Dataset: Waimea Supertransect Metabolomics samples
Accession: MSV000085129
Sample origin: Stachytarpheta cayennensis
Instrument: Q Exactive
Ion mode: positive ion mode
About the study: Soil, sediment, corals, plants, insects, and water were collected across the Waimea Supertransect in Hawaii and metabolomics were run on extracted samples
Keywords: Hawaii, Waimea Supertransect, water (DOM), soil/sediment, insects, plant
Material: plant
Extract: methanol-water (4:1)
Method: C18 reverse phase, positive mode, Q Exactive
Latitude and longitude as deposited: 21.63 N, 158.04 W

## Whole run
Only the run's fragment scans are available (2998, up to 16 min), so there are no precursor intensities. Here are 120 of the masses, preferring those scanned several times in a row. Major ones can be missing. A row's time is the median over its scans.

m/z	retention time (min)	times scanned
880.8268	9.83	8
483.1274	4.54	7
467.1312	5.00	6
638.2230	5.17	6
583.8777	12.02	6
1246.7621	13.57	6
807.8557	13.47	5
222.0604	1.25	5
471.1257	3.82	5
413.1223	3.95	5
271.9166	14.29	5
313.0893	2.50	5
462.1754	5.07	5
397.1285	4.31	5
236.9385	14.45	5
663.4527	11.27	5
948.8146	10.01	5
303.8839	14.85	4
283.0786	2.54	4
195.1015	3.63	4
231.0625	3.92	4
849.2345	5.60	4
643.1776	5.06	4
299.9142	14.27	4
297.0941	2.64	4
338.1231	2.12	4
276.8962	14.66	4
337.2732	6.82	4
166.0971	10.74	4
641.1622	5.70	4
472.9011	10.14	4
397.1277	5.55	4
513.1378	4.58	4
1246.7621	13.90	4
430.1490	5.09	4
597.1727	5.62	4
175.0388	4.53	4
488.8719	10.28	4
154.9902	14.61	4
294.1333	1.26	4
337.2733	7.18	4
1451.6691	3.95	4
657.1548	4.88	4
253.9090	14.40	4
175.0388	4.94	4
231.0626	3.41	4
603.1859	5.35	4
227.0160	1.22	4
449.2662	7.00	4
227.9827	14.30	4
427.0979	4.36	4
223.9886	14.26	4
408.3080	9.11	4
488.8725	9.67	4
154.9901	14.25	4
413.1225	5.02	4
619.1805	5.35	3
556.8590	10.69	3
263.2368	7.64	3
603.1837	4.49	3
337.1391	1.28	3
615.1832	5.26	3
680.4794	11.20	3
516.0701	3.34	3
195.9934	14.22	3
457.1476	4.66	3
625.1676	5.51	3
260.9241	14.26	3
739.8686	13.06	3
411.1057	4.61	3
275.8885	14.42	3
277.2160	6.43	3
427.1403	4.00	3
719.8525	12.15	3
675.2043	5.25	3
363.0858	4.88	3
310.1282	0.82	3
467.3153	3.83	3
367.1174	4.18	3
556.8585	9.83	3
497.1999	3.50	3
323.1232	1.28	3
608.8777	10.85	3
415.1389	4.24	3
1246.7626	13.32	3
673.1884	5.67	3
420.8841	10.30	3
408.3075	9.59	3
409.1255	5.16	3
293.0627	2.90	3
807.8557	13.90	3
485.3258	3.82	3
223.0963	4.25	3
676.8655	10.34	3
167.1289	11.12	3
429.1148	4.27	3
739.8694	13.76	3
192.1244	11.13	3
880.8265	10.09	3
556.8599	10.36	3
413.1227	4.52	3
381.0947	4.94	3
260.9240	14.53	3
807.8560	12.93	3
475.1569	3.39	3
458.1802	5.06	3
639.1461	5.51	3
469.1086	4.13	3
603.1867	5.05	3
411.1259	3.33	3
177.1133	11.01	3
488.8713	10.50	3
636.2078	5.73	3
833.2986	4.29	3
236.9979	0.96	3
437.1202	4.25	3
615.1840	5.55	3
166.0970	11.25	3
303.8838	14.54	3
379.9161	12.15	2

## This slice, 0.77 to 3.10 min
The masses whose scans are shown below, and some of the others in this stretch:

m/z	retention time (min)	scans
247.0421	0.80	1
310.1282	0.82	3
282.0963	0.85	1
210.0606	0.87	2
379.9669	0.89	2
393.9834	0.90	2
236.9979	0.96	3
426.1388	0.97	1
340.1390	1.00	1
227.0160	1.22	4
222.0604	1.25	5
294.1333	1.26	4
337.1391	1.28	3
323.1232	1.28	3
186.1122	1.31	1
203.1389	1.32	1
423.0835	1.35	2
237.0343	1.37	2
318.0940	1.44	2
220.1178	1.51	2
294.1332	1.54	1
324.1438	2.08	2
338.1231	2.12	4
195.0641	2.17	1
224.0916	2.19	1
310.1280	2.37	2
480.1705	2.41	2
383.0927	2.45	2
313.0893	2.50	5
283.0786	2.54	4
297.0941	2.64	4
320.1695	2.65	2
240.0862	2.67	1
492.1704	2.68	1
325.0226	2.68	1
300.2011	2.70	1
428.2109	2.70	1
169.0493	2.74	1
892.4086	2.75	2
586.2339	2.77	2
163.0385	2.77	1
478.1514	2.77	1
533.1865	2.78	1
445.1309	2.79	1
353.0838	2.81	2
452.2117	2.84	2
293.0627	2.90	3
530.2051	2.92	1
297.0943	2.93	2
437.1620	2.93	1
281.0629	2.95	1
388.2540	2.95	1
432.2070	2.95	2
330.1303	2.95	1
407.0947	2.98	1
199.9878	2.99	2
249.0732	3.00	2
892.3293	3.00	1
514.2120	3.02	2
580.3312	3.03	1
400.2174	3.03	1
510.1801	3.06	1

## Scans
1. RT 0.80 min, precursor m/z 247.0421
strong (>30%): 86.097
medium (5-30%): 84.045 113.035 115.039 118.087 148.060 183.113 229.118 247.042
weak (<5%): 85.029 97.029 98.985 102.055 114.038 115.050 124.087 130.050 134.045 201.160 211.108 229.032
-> Small ions: 115.039 C5H7O3+, 113.035 C4H5N2O2+. Candidate ion formulas, none certain: C5H15N2O5S2+ 0.25. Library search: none.

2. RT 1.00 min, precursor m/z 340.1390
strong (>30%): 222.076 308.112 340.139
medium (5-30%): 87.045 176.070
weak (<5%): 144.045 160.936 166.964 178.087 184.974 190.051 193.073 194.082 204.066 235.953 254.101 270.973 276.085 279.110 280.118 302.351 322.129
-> Fragment formulas: 222.076 C11H12NO4+, 176.070 C10H10NO2+, 87.045 C4H7O2+. Composition C16H22NO7+; not identified further.

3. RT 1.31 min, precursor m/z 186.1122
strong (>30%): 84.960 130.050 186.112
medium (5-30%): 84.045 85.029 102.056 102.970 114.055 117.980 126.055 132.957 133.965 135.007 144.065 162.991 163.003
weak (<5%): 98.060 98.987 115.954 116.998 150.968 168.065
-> Neutral losses: C3H6 to 144.065, C4H8 to 130.050. Assigned ions: 130.050 C5H8NO3+, 126.055 C6H8NO2+. Tentative composition C9H16NO3+. Confidence 0.66.

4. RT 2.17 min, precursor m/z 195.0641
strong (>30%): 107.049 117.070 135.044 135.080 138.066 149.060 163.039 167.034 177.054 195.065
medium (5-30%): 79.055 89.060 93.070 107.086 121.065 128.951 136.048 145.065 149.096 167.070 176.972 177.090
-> Neutral losses: H2O to 177.054, CH4O to 163.039, CH2O2 to 149.060, C2H4O2 to 135.044. Assigned product ions: 177.054 C10H9O3+, 163.039 C9H7O3+, 149.060 C9H9O2+, 135.044 C8H7O2+. C10H11O4+; most likely C10H10O4 as [M+H]+. No structure assigned. Confidence 0.73.

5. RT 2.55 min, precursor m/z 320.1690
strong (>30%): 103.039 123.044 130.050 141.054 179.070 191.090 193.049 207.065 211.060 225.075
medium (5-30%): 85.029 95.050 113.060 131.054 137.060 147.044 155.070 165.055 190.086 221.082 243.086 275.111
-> Neutral losses: C2H7N to 275.111. Tentative composition C14H26NO7+. Confidence 0.78.

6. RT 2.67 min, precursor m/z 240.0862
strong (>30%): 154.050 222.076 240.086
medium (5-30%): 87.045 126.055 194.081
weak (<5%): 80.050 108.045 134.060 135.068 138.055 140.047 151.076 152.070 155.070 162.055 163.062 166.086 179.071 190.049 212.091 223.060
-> Assigned product ions: 222.076 C11H12NO4+, 212.091 C10H14NO4+, 194.081 C10H12NO3+, 154.050 C7H8NO3+, 126.055 C6H8NO2+, 87.045 C4H7O2+. C11H14NO5+; most likely C11H13NO5 as [M+H]+. No structure assigned. Confidence 0.86.

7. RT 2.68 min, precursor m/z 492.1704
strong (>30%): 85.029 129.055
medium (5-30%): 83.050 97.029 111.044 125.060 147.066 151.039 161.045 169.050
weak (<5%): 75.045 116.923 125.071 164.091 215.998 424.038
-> Fragments: 169.050 C8H9O4+, 161.045 C6H9O5+, 151.039 C8H7O3+, 129.055 C6H9O3+, 85.029 C4H5O2+, 83.050 C5H7O+. C20H30NO13+; most likely C20H26O13 as [M+NH4]+. No structure assigned. Confidence 0.99.

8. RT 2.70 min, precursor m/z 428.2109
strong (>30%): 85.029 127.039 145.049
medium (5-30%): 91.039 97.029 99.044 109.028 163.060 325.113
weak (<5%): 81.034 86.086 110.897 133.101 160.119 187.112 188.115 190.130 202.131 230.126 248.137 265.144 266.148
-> Assigned ions: 145.049 C6H9O4+, 127.039 C6H7O3+, 97.029 C5H5O2+, 85.029 C4H5O2+. C17H34NO11+; most likely C17H30O11 as [M+NH4]+. No structure assigned. Confidence 0.98.
Ranked candidates for C17H30O11 [M+NH4]+:
  CC(C)=CCOC1OC(COC2OC(CO)C(O)C(O)C2O)C(O)C(O)C1O, p=0.35
  Lentztrehalose B, CC(C)=CCOC1C(CO)OC(OC2OC(CO)C(O)C(O)C2O)C(O)C1O, p=0.03
  something else, p=0.62

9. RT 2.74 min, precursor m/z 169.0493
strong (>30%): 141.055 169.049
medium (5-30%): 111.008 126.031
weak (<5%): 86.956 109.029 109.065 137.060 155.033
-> Assigned product ions: 141.055 C7H9O3+, 111.008 C5H3O3+. Composition C8H9O4+; not identified further. Confidence 1.00.

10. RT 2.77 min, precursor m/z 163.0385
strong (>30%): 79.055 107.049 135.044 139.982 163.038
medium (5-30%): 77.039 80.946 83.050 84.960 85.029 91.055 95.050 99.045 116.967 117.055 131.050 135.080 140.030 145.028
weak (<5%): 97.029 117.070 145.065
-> Fragment formulas: 135.044 C8H7O2+, 107.049 C7H7O+, 79.055 C6H7+, 77.039 C6H5+. Composition C9H7O3+; not identified further. Confidence 1.00.

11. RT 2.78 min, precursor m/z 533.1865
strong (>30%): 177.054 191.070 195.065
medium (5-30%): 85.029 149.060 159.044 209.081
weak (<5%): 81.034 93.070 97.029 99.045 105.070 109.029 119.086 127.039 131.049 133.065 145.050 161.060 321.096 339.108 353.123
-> Fragment formulas: 195.065 C10H11O4+, 191.070 C11H11O3+, 177.054 C10H9O3+. Composition C23H33O14+; not identified further. Confidence 1.00.
Ranked candidates:
  COC(=O)C1=COC(OC2OC(COC3OC(CO)C(O)C(O)C3O)C(O)C(O)C2O)C2C1C=CC2(C)O as [M+H-H2O]+ (in silico), p=0.05
  COC(=O)C1=COC(OC2OC(CO)C(O)C(O)C2O)C2C1C=CC2(C)OC1OC(CO)C(O)C(O)C1O as [M+H-H2O]+ (in silico), p=0.04
  COC(=O)C1=COC(OC2OC(COC(C)=O)C(O)C(O)C2O)C2C1C(OC(C)=O)CC2(C)OC(C)=O as [M+H]+, p=0.03
  something else, p=0.88

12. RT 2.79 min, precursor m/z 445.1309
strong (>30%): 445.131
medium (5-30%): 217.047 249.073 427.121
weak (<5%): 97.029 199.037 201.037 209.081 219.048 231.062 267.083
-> Fragment formulas: 427.121 C17H24NaO11+, 249.073 C11H14NaO5+, 217.047 C10H10NaO4+, 201.037 C6H10NaO6+. C17H26NaO12+; most likely C17H26O12 as [M+Na]+. No structure assigned. Confidence 0.99. Likely class: Prenol lipids.

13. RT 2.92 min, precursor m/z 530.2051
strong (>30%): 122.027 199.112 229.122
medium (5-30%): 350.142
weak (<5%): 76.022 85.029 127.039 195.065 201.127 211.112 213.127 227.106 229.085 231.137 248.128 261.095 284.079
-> C24H36NO10S+; most likely C24H35NO10S as [M+H]+. No structure assigned. Confidence 0.86.

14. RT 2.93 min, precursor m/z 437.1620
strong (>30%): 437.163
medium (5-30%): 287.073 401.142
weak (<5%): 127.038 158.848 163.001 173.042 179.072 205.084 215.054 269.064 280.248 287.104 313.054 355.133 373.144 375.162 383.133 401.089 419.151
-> Neutral losses: 2 H2O to 401.142. Tentative composition C16H30NaO12+. Another ion of the same compound would help confirm this. Confidence 0.72.

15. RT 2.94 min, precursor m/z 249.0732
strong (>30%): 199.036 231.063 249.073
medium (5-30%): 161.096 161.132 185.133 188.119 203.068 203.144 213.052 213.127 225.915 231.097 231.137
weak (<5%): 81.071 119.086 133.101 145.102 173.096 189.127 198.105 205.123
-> Neutral losses: H2O to 231.063. Fragments: 231.063 C11H12NaO4+, 203.068 C10H12NaO3+, 81.071 C6H9+. [M+Na]+ of C11H14O5; best candidate, uncertain: Genipin, COC(=O)C1=COC(O)C2C(CO)=CCC12. Confidence 0.57.
Ranked candidates for C11H14O5 [M+Na]+:
  Genipin, COC(=O)C1=COC(O)C2C(CO)=CCC12, p=0.57
  COC(=O)C1=C2CCC(C)=C2C(O)OC1O, p=0.05
  something else, p=0.38

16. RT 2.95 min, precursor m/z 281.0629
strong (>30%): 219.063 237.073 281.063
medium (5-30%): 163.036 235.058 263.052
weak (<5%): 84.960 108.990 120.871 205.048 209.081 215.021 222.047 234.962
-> Neutral losses: CO2 to 237.073, CH2O2 to 235.058. Assigned ions: 237.073 C10H14NaO5+, 235.058 C10H12NaO5+, 219.063 C10H12NaO4+, 163.036 C7H8NaO3+. C11H14NaO7+; most likely C11H14O7 as [M+Na]+. No structure assigned. Confidence 0.89.

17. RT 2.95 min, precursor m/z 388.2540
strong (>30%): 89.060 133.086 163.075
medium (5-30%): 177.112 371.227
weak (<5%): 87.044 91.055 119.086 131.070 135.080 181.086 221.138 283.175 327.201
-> Peaks explained: 371.227 C16H35O9+, 181.086 C10H13O3+, 177.112 C8H17O4+, 163.075 C10H11O2+, 133.086 C6H13O3+, 89.060 C4H9O2+. [M+NH4]+ of C16H34O9; best candidate, uncertain: Octaethylene glycol, OCCOCCOCCOCCOCCOCCOCCOCCO. Confidence 0.65.
Ranked candidates for C16H34O9 [M+NH4]+:
  Octaethylene glycol, OCCOCCOCCOCCOCCOCCOCCOCCO, p=0.65
  something else, p=0.35

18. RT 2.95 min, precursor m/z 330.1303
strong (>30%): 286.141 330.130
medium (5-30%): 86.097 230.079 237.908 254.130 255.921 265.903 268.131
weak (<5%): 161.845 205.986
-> Neutral losses: CO2 to 286.141. Small ions: 86.097 C5H12N+. No formula scored well. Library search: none.

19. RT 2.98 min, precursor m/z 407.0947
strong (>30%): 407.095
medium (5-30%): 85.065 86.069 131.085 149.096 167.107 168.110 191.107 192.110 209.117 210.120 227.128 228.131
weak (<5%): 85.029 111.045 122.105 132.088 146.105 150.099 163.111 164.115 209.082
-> Small ions: 149.096 C10H13O+, 131.085 C10H11+, 111.045 C6H7O2+, 85.065 C5H9O+, 85.029 C4H5O2+. No formula scored well. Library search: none.

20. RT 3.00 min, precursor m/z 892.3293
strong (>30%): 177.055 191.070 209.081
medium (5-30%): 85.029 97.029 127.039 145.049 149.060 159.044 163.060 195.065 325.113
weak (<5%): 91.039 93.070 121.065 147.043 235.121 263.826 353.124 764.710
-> Assigned product ions: 191.070 C11H11O3+, 177.055 C10H9O3+. C35H58NO25+; most likely C35H54O25 as [M+NH4]+. No structure assigned. Confidence 0.73.

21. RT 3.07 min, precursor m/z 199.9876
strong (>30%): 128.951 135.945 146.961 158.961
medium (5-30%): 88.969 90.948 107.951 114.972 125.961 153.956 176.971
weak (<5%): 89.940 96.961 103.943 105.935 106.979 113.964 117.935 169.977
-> Reads as inorganic or metal-containing ion. Confidence 0.80.

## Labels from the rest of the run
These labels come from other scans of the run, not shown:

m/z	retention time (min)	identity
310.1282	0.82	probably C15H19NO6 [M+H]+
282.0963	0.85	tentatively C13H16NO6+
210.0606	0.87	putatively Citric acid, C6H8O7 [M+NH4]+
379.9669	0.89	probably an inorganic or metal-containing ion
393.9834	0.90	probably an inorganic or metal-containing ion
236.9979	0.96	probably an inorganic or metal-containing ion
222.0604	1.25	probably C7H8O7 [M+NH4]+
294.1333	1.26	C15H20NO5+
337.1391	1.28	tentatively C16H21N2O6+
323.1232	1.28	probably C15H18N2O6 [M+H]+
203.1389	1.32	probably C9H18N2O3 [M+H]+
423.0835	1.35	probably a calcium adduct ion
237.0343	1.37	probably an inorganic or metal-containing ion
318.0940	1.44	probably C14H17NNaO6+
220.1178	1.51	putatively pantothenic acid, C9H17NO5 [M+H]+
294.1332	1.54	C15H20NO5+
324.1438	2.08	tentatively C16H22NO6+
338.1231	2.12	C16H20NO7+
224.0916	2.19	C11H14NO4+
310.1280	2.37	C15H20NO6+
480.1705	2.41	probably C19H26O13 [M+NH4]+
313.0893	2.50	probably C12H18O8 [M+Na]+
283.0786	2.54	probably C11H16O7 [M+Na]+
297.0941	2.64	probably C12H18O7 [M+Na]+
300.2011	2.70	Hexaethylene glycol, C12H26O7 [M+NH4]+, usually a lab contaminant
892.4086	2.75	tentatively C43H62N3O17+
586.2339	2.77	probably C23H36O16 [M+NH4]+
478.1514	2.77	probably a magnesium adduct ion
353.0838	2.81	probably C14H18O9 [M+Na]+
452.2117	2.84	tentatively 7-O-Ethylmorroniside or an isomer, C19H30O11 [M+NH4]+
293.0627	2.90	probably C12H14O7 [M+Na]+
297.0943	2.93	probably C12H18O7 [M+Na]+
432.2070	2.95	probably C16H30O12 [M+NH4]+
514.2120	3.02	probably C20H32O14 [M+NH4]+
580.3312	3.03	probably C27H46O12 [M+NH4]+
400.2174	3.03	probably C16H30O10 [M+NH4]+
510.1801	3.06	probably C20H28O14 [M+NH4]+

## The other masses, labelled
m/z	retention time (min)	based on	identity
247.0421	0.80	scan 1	unknown
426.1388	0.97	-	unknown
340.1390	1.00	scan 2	probably C16H22NO7+
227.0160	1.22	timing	probably [M+Na]+ of the molecule that gives 222.0604 (C7H8O7)
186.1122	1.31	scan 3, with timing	probably [M+H-NH3]+ of the molecule that gives 203.1389 (C9H18N2O3)
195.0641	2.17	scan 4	probably C10H10O4 [M+H]+
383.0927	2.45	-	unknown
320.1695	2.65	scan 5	tentatively C14H26NO7+
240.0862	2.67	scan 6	probably C11H13NO5 [M+H]+
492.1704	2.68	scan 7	probably C20H26O13 [M+NH4]+
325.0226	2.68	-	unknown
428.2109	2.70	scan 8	probably C17H30O11 [M+NH4]+
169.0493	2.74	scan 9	C8H9O4+
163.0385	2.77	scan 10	C9H7O3+
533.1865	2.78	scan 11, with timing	probably [M+H-2H2O]+ of the molecule that gives 586.2339 (C23H36O16)
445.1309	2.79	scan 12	probably C17H26O12 [M+Na]+
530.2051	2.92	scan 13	probably C24H35NO10S [M+H]+
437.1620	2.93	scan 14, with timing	probably [M+Na]+ of the molecule that gives 432.2070 (C16H30O12)
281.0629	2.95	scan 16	probably C11H14O7 [M+Na]+
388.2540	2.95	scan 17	tentatively Octaethylene glycol, C16H34O9 [M+NH4]+, usually a lab contaminant
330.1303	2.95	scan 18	unknown
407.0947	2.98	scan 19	unknown
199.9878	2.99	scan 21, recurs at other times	probably an inorganic or metal-containing ion (perhaps background, or a peak's tail)
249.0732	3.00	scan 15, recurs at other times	tentatively Genipin, C11H14O5 [M+Na]+ (perhaps background, or a peak's tail)
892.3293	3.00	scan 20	probably C35H54O25 [M+NH4]+

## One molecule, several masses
- At 1.25 min, 2 masses probably come from one molecule, C7H8O7: 222.0604 [M+NH4]+ and 227.0160 [M+Na]+.
- At 1.32 min, 2 masses probably come from one molecule, C9H18N2O3: 203.1389 [M+H]+ and 186.1122 [M+H-NH3]+.
- At 2.77 min, 2 masses probably come from one molecule, C23H36O16: 586.2339 [M+NH4]+ and 533.1865 [M+H-2H2O]+.
- At 2.95 min, 2 masses probably come from one molecule, C16H30O12: 432.2070 [M+NH4]+ and 437.1620 [M+Na]+.